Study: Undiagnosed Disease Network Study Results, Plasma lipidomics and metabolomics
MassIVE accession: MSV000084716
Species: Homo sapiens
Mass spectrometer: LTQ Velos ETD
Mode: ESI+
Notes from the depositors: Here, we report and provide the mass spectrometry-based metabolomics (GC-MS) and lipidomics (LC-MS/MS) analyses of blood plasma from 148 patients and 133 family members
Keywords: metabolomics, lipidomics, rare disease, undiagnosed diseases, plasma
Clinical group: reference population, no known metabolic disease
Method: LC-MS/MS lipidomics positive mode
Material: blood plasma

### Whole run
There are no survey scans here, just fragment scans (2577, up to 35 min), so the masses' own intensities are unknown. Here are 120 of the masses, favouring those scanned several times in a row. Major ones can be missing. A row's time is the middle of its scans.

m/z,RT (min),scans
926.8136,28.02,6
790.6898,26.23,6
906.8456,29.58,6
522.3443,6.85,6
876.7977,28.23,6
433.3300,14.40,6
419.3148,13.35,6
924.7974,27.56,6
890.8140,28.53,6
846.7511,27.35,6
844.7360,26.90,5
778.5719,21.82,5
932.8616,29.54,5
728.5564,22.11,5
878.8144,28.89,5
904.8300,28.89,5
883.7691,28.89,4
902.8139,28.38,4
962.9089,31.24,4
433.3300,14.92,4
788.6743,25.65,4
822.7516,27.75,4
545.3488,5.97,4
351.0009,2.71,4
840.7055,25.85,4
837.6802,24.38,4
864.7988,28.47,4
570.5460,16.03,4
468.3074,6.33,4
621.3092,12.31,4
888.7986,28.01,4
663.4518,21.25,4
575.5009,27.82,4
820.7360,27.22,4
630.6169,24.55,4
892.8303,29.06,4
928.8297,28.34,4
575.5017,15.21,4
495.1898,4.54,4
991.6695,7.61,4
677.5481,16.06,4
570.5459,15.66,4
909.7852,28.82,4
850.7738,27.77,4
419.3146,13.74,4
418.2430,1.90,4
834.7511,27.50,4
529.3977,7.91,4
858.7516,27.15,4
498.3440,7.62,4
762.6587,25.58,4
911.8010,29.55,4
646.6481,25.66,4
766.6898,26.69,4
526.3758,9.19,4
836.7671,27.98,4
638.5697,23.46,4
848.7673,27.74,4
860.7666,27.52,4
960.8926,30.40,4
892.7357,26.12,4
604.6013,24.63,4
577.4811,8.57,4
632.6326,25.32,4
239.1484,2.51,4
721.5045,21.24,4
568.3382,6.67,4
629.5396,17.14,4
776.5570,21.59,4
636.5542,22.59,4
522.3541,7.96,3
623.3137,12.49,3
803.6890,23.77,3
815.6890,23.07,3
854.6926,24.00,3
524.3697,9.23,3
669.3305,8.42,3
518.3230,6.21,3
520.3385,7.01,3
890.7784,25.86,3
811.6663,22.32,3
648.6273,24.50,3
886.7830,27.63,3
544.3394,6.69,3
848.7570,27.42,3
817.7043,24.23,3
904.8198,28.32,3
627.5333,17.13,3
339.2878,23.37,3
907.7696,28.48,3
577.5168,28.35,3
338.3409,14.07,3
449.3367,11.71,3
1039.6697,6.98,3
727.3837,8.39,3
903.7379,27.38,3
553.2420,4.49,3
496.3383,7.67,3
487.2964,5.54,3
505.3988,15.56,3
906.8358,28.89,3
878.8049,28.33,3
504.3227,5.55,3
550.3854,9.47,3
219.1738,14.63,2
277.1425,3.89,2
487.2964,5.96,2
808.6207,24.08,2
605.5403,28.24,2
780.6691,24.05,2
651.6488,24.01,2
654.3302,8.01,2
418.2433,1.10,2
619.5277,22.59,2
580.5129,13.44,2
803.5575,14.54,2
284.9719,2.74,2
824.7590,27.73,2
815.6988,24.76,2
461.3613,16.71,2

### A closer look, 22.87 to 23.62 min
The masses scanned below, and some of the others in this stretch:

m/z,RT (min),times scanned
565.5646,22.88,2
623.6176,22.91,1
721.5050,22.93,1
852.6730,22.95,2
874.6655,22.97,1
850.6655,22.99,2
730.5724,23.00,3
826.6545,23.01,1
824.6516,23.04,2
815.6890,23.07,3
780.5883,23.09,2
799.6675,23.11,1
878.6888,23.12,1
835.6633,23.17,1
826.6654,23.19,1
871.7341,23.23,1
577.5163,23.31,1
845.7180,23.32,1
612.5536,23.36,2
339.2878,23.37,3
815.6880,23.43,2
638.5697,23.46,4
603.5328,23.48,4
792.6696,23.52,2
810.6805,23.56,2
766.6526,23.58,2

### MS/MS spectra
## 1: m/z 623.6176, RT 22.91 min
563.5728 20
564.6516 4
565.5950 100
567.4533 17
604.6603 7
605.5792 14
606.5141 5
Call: Reads as inorganic or metal-containing ion. This scan alone may not settle the call.

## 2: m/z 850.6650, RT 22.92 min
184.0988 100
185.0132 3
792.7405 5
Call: Tentative composition C50H93NO7P+. This scan alone may not settle the call. Much of the strong signal is not assigned to this ion.

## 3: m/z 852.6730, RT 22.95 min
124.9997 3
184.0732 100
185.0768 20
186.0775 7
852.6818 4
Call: Likely the lipid PC O-42:5 (C50H92NO7P, [M+H]+). What was isolated is the M+2 isotope of that ion.

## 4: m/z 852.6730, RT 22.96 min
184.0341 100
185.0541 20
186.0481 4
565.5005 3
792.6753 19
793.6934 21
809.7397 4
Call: Tentative composition C50H93NO7P+. What was isolated is the M+2 isotope of that ion.

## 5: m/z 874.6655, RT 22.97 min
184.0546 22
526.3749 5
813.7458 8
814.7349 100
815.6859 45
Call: Tentative composition C52H93NO7P+. This scan alone may not settle the call. Much of the strong signal is not assigned to this ion.

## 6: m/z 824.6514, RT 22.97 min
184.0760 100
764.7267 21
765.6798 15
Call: Ion C48H91NO7P+, likely [M+H]+ of C48H90NO7P; structure open. This scan alone may not settle the call.
Peaks: 184.0760 = C12H10NO+

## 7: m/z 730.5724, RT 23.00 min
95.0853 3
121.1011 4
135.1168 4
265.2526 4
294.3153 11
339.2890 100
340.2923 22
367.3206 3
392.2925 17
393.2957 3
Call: The ion is C41H81NO7P+. Class: Glycerophospholipids.
Peaks: 339.2890 = C21H39O3+; 294.3153 = C20H40N+

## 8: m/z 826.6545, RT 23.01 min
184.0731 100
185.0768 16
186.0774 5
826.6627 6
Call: Likely the lipid PC O-40:4 (C48H90NO7P, [M+H]+). What was isolated is the M+2 isotope of that ion.

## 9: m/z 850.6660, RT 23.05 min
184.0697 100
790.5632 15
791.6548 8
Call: Tentative composition C50H93NO7P+.

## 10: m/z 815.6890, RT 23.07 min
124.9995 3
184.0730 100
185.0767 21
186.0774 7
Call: Likely the lipid SM 42:2;O2 (C47H93N2O6P, [M+H]+). What was isolated is the M+2 isotope of that ion.

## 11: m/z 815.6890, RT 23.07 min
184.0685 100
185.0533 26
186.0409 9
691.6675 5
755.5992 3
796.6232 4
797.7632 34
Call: Tentative composition C47H94N2O6P+. What was isolated is the M+2 isotope of that ion.

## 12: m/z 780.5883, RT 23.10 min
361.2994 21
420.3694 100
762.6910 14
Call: Tentative composition C45H83NO7P+.

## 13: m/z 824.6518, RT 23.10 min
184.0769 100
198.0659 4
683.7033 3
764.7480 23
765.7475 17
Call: Tentative composition C48H91NO7P+.

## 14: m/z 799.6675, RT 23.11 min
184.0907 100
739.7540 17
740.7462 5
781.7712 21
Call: The ion is C46H92N2O6P+. This scan alone may not settle the call. Much of the strong signal is not assigned to this ion.

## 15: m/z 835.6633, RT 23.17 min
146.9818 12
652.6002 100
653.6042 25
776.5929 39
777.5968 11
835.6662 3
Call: Lipid SM 42:2;O2 (C47H93N2O6P, [M+Na]+); chains and positions are not fixed.
Peaks: 835.6662 = C47H93N2NaO6P+ precursor; 776.5929 = C44H84NNaO6P+ (loss of C3H9N); 146.9818 = C2H5NaO4P+

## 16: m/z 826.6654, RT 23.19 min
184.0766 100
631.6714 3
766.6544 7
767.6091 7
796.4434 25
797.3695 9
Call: Tentative composition C48H93NO7P+.

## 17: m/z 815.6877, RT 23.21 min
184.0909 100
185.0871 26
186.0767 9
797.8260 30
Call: Tentative composition C47H94N2O6P+. What was isolated is the M+2 isotope of that ion.

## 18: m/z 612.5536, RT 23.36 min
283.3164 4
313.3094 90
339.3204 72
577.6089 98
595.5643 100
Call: Tentative composition C37H74NO5+. Much of the strong signal is not assigned to this ion.

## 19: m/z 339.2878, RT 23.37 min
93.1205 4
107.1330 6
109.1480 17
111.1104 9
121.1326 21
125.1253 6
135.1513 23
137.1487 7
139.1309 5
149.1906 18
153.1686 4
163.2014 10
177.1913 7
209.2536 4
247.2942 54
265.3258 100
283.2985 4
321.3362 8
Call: Tentative composition C21H39O3+. This scan alone may not settle the call. Much of the strong signal is not assigned to this ion.

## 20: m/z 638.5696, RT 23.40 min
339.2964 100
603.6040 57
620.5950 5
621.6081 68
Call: Tentative composition C39H76NO5+. This scan alone may not settle the call. Much of the strong signal is not assigned to this ion.

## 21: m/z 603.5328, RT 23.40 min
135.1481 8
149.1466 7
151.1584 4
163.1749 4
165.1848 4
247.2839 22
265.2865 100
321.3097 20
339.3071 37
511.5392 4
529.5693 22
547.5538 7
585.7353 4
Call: The ion is C39H71O4+. This scan alone may not settle the call.

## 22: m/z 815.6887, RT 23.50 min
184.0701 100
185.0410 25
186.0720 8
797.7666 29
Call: Tentative composition C47H94N2O6P+. What was isolated is the M+2 isotope of that ion.

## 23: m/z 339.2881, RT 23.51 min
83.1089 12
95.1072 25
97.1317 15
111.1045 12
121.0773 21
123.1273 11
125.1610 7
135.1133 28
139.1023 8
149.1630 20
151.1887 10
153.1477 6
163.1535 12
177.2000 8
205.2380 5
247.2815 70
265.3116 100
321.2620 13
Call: Tentative composition C21H39O3+. This scan alone may not settle the call.

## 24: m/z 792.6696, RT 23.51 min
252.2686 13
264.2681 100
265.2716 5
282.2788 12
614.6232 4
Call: Likely the lipid HexCer 42:2;O2 (C48H91NO8, [M+H-H2O]+).
Peaks: 614.6232 = C42H80NO+; 282.2788 = C18H36NO+; 264.2681 = C18H34N+; 252.2686 = C17H34N+

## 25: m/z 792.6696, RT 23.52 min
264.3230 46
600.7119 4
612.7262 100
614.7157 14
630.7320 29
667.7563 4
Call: The ion is C48H90NO7+. This scan alone may not settle the call. Much of the strong signal is not assigned to this ion.

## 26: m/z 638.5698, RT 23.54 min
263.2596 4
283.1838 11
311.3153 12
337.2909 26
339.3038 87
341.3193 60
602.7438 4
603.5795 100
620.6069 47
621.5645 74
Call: Reads as inorganic or metal-containing ion.

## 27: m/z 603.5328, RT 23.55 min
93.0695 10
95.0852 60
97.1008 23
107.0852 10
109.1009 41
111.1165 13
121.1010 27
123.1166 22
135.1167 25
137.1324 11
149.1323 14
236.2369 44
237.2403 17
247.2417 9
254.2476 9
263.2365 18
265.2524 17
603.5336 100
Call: Ion C39H71O4+, likely [M+H-H2O]+ of C39H72O5; structure open. Class: Glycerolipids.
Peaks: 603.5336 = C39H71O4+ precursor; 265.2524 = C18H33O+; 263.2365 = C18H31O+; 247.2417 = C18H31+; 149.1323 = C11H17+; 137.1324 = C10H17+; 135.1167 = C10H15+; 123.1166 = C9H15+; 121.1010 = C9H13+; 111.1165 = C8H15+; 109.1009 = C8H13+; 107.0852 = C8H11+; 97.1008 = C7H13+; 95.0852 = C7H11+; 93.0695 = C7H9+

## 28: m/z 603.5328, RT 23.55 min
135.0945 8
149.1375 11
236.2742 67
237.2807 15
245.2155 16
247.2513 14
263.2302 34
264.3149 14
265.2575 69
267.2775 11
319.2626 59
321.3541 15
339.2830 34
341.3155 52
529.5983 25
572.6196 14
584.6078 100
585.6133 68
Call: Tentative composition C39H71O4+.

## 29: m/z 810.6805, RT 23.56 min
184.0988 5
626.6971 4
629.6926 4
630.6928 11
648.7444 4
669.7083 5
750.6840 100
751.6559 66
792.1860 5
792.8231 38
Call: Tentative composition C48H92NO8+. This scan alone may not settle the call.

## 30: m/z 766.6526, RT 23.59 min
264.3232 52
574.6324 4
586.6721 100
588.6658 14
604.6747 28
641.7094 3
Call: The ion is C46H88NO7+. This scan alone may not settle the call. Much of the strong signal is not assigned to this ion.

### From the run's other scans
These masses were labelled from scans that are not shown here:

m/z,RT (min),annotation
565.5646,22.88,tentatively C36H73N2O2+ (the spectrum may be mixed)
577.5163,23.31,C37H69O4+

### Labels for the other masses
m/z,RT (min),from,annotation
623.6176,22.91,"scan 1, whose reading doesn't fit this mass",unknown
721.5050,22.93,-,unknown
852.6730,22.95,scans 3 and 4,perhaps an isotope peak of C50H93NO7P+
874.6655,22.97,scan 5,tentatively C52H93NO7P+ (the spectrum may be mixed)
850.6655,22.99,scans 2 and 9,tentatively C50H93NO7P+ (the spectrum may be mixed)
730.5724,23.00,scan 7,C41H81NO7P+
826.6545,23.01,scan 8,perhaps an isotope peak of C48H91NO7P+
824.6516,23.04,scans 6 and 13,probably C48H90NO7P [M+H]+
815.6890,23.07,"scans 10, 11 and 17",perhaps an isotope peak of C47H94N2O6P+
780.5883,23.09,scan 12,tentatively C45H83NO7P+
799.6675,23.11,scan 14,probably C46H92N2O6P+ (the spectrum may be mixed)
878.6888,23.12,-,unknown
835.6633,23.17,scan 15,"SM 42:2;O2, C47H93N2O6P [M+Na]+"
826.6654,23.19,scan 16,tentatively C48H93NO7P+
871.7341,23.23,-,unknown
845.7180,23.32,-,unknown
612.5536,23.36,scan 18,tentatively C37H74NO5+ (the spectrum may be mixed)
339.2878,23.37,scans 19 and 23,tentatively C21H39O3+ (the spectrum may be mixed)
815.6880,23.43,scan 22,perhaps an isotope peak of C47H94N2O6P+
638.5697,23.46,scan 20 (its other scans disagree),tentatively C39H76NO5+ (the spectrum may be mixed)
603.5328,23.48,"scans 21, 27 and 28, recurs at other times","probably C39H72O5 [M+H-H2O]+ (perhaps background, or a peak's tail)"
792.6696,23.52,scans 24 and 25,"likely HexCer 42:2;O2, C48H91NO8 [M+H-H2O]+"
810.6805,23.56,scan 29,tentatively C48H92NO8+
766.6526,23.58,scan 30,probably C46H88NO7+ (the spectrum may be mixed)